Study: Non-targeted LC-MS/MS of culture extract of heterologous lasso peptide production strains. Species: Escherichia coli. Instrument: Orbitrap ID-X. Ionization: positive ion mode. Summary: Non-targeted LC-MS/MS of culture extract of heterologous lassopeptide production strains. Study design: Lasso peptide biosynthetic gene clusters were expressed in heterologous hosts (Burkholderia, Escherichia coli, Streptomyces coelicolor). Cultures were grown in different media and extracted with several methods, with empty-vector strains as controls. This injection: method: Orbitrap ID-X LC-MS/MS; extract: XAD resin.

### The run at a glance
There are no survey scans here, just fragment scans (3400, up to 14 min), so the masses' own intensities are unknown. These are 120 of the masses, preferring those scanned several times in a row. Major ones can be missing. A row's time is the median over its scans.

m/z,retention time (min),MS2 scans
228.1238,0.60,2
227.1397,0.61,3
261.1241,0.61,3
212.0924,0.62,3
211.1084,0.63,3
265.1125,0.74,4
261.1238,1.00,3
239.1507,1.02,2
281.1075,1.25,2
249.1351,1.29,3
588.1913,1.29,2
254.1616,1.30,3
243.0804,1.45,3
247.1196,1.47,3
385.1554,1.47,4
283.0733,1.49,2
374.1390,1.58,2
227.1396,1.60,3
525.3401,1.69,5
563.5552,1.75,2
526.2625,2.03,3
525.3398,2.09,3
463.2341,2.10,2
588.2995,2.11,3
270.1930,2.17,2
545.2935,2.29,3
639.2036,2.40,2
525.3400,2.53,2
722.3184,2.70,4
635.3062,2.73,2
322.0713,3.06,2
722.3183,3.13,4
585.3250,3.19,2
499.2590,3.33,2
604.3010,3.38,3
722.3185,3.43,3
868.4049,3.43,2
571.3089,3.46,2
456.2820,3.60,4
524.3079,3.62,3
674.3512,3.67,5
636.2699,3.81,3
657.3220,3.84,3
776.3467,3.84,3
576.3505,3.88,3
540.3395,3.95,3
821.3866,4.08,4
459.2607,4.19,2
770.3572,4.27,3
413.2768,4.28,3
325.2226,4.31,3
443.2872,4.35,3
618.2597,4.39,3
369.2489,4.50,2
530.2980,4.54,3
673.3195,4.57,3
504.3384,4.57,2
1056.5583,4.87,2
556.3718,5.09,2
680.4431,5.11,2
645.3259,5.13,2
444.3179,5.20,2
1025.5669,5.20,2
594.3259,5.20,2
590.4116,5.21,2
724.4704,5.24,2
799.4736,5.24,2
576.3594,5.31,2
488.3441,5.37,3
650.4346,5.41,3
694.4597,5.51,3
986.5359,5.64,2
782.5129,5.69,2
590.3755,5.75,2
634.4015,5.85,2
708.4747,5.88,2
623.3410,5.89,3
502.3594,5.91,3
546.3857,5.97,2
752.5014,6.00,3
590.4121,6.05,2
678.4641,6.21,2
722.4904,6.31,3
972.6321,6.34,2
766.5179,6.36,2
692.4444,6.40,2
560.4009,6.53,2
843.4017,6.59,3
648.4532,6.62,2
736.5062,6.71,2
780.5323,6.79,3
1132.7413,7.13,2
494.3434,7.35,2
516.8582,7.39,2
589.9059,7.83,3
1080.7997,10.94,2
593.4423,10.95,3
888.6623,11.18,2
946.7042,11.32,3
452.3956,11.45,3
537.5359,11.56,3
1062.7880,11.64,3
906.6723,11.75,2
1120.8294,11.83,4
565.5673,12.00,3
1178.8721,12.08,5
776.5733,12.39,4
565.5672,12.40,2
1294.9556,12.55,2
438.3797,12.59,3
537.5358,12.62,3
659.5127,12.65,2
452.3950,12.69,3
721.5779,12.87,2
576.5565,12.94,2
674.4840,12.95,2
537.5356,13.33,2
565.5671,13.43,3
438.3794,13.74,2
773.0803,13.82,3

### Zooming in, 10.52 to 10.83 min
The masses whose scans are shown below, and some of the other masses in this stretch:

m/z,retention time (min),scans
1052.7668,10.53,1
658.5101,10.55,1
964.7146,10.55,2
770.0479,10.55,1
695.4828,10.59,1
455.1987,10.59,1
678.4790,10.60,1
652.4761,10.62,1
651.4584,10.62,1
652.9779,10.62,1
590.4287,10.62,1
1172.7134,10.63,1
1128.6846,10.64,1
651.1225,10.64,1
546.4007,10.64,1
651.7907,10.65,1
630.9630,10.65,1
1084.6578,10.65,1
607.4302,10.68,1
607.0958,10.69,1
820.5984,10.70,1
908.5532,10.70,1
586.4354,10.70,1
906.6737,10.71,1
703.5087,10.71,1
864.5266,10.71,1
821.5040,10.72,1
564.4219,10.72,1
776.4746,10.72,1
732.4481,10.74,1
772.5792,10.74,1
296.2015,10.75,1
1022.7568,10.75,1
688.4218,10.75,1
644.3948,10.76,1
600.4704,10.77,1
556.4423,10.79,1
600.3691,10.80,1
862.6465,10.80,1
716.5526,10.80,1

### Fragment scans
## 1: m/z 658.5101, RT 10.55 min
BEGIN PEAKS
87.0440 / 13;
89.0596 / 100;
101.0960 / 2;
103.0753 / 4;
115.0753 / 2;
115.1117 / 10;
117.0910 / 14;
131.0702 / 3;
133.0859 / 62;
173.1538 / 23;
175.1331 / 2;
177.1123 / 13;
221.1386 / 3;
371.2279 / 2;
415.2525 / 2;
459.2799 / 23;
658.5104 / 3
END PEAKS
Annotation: C33H72NO11+; most likely C33H68O11 as [M+NH4]+. No structure assigned. Confidence 0.75. Likely class: Organooxygen compounds.
Fragment ions: m/z 87.0440 C4H7O2+; m/z 89.0596 C4H9O2+; m/z 103.0753 C5H11O2+; m/z 115.1117 C7H15O+; m/z 117.0910 C6H13O2+; m/z 173.1538 C10H21O2+; m/z 177.1123 C8H17O4+; m/z 459.2799 C20H43O11+; m/z 658.5104 precursor
Ranked candidates for C33H68O11 [M+NH4]+: C13-Alcohol-10-ethoxylate, CCCCCCCCCCCCCOCCOCCOCCOCCOCCOCCOCCOCCOCCOCCO (22%); CCCCCCCCCCCC(C)OCCOCCOCCOCCOCCOCCOCCOCCOCCOCCO (20%); CC(C)CCCCCCCCCCOCCOCCOCCOCCOCCOCCOCCOCCOCCOCCO (5%); other (53%)

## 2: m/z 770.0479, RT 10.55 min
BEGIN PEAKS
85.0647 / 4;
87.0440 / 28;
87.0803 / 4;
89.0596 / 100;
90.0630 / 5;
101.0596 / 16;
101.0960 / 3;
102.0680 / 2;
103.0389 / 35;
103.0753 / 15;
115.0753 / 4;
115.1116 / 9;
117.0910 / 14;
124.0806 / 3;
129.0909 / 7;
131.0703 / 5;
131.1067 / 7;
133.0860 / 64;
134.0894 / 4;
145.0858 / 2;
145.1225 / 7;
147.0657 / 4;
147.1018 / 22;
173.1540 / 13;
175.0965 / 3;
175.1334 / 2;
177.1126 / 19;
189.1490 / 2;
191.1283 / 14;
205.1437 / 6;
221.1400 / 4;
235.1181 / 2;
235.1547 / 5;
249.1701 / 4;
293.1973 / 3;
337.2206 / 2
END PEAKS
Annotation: Low-mass fragments fit 173.1540 C10H21O2+, 147.1018 C7H15O3+, 145.1225 C8H17O2+, 131.1067 C7H15O2+, 131.0703 C6H11O3+, 129.0909 C7H13O2+, 117.0910 C6H13O2+, 115.1116 C7H15O+, 103.0753 C5H11O2+, 103.0389 C4H7O3+, 101.0596 C5H9O2+, 89.0596 C4H9O2+, 87.0440 C4H7O2+. Possible markers: 89.0596 (polyethylene glycol unit).

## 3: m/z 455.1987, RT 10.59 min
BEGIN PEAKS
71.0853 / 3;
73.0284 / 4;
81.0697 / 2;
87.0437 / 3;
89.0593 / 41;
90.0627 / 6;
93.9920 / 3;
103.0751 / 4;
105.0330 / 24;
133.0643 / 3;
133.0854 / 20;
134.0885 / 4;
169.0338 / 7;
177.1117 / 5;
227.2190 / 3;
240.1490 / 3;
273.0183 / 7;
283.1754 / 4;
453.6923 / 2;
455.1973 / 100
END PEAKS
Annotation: Low-mass fragments fit 89.0593 C4H9O2+, 87.0437 C4H7O2+, 81.0697 C6H9+, 73.0284 C3H5O2+, 71.0853 C5H11+. Possible markers: 89.0593 (polyethylene glycol unit). Candidate ion formulas, none certain: C18H36N2O7PS+, score 0.38.

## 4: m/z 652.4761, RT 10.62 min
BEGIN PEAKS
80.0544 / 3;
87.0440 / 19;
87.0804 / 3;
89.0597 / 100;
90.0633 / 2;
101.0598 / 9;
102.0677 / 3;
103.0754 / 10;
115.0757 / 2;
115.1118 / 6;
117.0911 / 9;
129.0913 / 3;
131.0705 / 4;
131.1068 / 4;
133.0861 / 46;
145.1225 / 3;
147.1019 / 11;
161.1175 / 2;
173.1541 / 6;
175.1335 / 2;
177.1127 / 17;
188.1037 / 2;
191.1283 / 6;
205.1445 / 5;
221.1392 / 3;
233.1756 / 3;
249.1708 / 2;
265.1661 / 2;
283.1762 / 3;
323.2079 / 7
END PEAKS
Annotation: Low-mass fragments fit 173.1541 C10H21O2+, 147.1019 C7H15O3+, 117.0911 C6H13O2+, 115.1118 C7H15O+, 103.0754 C5H11O2+, 101.0598 C5H9O2+, 89.0597 C4H9O2+, 87.0440 C4H7O2+. Possible markers: 89.0597 (polyethylene glycol unit).

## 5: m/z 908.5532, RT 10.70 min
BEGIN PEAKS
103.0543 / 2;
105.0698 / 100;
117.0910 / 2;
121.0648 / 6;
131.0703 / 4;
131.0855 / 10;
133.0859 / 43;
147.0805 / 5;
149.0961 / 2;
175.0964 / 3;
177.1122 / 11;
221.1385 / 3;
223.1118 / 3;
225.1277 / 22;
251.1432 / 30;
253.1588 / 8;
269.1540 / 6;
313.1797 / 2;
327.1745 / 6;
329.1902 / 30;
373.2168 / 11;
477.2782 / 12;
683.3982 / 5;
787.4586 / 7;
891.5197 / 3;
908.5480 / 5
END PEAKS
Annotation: Low-mass fragments fit 131.0855 C10H11+, 121.0648 C8H9O+, 105.0698 C8H9+.

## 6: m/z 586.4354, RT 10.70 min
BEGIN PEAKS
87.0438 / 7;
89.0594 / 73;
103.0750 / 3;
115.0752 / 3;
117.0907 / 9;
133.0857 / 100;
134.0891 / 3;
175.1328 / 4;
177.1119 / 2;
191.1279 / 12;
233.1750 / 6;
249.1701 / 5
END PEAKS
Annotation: Low-mass fragments fit 89.0594 C4H9O2+, 87.0438 C4H7O2+. Possible markers: 89.0594 (polyethylene glycol unit).

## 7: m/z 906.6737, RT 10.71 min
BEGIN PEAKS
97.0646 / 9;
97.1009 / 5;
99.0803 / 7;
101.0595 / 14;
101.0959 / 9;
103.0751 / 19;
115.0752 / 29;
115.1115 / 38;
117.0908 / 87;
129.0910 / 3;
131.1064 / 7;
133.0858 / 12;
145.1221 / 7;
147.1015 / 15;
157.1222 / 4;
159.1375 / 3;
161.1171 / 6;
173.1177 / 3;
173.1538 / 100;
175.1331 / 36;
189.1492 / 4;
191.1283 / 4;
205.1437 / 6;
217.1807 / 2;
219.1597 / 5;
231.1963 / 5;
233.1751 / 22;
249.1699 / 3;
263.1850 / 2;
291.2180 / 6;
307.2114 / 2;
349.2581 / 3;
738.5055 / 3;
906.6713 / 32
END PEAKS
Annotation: Low-mass fragments fit 173.1538 C10H21O2+, 161.1171 C8H17O3+, 147.1015 C7H15O3+, 117.0908 C6H13O2+, 115.0752 C6H11O2+, 101.0959 C6H13O+, 99.0803 C6H11O+, 97.0646 C6H9O+.

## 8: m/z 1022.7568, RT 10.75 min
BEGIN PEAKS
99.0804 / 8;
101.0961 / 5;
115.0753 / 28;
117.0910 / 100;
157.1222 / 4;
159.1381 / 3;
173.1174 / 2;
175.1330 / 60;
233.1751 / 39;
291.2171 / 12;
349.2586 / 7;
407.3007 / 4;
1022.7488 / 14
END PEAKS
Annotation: Tentatively CC(O)COC(C)COC(C)COC(C)COC(C)COC(C)COC(C)COC(C)COC(C)COC(C)COC(C)COC(C)COC(C)COC(C)COC(C)COC(C)COC(C)CO (C51H104O18, [M+NH4]+). Confidence 0.59.
Fragment ions: m/z 99.0804 C6H11O+; m/z 101.0961 C6H13O+; m/z 115.0753 C6H11O2+; m/z 117.0910 C6H13O2+; m/z 175.1330 C9H19O3+; m/z 233.1751 C12H25O4+; m/z 291.2171 C15H31O5+; m/z 349.2586 C18H37O6+; m/z 1022.7488 precursor
Ranked candidates for C51H104O18 [M+NH4]+: CC(O)COC(C)COC(C)COC(C)COC(C)COC(C)COC(C)COC(C)COC(C)COC(C)COC(C)COC(C)COC(C)COC(C)COC(C)COC(C)COC(C)CO (59%); other (41%)

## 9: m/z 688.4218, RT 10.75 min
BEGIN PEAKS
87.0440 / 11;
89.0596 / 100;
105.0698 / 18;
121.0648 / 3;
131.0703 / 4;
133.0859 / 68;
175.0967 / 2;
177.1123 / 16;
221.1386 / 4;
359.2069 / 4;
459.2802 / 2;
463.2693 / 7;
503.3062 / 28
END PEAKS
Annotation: Low-mass fragments fit 105.0698 C8H9+, 89.0596 C4H9O2+, 87.0440 C4H7O2+. Possible markers: 89.0596 (polyethylene glycol unit).

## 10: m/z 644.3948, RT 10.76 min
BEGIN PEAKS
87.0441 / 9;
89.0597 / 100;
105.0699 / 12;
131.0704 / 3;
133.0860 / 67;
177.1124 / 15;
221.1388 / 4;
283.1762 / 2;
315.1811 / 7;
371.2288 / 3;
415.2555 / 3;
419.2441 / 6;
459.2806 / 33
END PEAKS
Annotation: Low-mass fragments fit 105.0699 C8H9+, 89.0597 C4H9O2+, 87.0441 C4H7O2+. Possible markers: 89.0597 (polyethylene glycol unit).

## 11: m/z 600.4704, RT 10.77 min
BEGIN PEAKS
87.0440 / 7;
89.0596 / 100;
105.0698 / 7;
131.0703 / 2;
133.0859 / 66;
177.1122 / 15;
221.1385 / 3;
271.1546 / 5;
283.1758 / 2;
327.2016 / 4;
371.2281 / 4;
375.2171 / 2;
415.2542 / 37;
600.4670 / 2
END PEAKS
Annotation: [M+NH4]+ of C30H62O10; probably Polidocanol, CCCCCCCCCCCCOCCOCCOCCOCCOCCOCCOCCOCCOCCO or a near isomer. Confidence 0.86.
Fragment ions: m/z 87.0440 C4H7O2+; m/z 89.0596 C4H9O2+; m/z 105.0698 C8H9+; m/z 177.1122 C8H17O4+; m/z 271.1546 C14H23O5+; m/z 415.2542 C18H39O10+; m/z 600.4670 precursor

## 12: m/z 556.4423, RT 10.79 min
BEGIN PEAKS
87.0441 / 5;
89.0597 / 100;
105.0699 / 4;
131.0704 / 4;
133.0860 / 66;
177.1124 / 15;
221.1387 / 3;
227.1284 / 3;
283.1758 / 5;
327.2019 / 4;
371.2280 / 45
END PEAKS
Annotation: [M+NH4]+ of C28H58O9; probably Octaethylene glycol monododecyl ether, CCCCCCCCCCCCOCCOCCOCCOCCOCCOCCOCCOCCO or a near isomer. Confidence 0.74. Likely class: Organooxygen compounds.
Fragment ions: m/z 87.0441 C4H7O2+; m/z 89.0597 C4H9O2+; m/z 105.0699 C8H9+; m/z 177.1124 C8H17O4+; m/z 283.1758 C12H27O7+; m/z 327.2019 C14H31O8+; m/z 371.2280 C16H35O9+

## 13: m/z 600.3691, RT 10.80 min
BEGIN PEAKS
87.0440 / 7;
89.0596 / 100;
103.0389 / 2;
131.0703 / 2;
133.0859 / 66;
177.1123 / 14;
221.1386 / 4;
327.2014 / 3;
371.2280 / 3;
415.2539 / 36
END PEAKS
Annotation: Low-mass fragments fit 89.0596 C4H9O2+, 87.0440 C4H7O2+. Possible markers: 89.0596 (polyethylene glycol unit).

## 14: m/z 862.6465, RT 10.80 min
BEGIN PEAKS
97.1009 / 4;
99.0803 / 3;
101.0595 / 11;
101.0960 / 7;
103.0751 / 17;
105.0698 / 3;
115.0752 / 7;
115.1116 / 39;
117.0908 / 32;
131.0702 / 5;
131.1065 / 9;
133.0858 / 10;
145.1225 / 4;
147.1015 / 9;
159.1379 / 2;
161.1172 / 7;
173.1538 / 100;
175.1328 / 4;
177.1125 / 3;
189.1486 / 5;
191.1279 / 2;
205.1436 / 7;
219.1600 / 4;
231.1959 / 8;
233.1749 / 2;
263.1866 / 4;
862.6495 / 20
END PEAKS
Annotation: Low-mass fragments fit 173.1538 C10H21O2+, 161.1172 C8H17O3+, 147.1015 C7H15O3+, 131.1065 C7H15O2+, 131.0702 C6H11O3+, 117.0908 C6H13O2+, 115.1116 C7H15O+, 101.0960 C6H13O+.

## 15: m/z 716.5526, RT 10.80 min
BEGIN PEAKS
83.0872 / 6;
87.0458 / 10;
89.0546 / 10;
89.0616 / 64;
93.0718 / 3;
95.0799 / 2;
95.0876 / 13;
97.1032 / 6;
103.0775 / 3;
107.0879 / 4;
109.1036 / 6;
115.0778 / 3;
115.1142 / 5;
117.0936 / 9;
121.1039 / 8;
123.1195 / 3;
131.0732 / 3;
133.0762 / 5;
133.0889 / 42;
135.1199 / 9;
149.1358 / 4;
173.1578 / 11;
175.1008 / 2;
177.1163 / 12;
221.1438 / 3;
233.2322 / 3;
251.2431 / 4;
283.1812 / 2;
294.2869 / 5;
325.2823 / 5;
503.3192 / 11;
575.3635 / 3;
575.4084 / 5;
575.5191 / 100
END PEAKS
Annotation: Best ion formula, uncertain: C36H78NO12+.

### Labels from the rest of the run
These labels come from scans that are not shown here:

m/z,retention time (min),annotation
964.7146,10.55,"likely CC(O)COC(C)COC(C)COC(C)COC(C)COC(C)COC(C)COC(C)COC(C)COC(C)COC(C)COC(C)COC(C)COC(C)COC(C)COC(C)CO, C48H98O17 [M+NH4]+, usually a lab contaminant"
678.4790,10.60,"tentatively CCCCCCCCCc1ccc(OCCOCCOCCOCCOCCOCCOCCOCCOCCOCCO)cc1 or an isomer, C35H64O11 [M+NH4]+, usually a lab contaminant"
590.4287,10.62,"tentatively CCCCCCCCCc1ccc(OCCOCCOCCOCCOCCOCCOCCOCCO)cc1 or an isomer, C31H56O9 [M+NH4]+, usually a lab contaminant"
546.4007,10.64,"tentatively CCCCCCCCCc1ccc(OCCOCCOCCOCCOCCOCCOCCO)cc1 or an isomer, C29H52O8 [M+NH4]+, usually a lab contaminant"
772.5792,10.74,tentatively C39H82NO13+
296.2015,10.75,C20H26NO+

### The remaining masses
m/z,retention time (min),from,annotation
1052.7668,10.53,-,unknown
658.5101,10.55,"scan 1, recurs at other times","probably C33H68O11 [M+NH4]+ (perhaps background, or a peak's tail)"
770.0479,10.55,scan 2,unknown
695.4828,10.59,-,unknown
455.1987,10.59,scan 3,unknown
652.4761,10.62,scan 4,unknown
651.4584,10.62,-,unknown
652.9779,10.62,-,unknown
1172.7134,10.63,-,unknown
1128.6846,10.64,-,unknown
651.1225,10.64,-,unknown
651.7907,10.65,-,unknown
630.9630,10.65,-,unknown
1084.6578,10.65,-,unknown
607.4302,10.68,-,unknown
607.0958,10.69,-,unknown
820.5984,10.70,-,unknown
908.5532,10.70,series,"probably an ethoxylated polymer, one of a series 44.026 Da apart in neutral mass"
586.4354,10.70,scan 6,unknown
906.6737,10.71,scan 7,unknown
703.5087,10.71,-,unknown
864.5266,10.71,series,"probably an ethoxylated polymer, one of a series 44.026 Da apart in neutral mass"
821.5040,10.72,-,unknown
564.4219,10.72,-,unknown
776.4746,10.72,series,"probably an ethoxylated polymer, one of a series 44.026 Da apart in neutral mass"
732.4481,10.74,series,"probably an ethoxylated polymer, one of a series 44.026 Da apart in neutral mass"
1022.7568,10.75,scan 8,"tentatively CC(O)COC(C)COC(C)COC(C)COC(C)COC(C)COC(C)COC(C)COC(C)COC(C)COC(C)COC(C)COC(C)COC(C)COC(C)COC(C)COC(C)CO, C51H104O18 [M+NH4]+, usually a lab contaminant"
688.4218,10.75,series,"probably an ethoxylated polymer, one of a series 44.026 Da apart in neutral mass"
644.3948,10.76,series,"probably an ethoxylated polymer, one of a series 44.026 Da apart in neutral mass"
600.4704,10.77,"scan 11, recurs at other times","likely Polidocanol or an isomer, C30H62O10 [M+NH4]+, usually a lab contaminant (perhaps background, or a peak's tail)"
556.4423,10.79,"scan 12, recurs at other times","likely Octaethylene glycol monododecyl ether or an isomer, C28H58O9 [M+NH4]+, usually a lab contaminant (perhaps background, or a peak's tail)"
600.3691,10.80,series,"probably an ethoxylated polymer, one of a series 44.026 Da apart in neutral mass"
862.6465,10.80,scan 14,unknown
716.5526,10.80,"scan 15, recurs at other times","tentatively C36H78NO12+ (perhaps background, or a peak's tail)"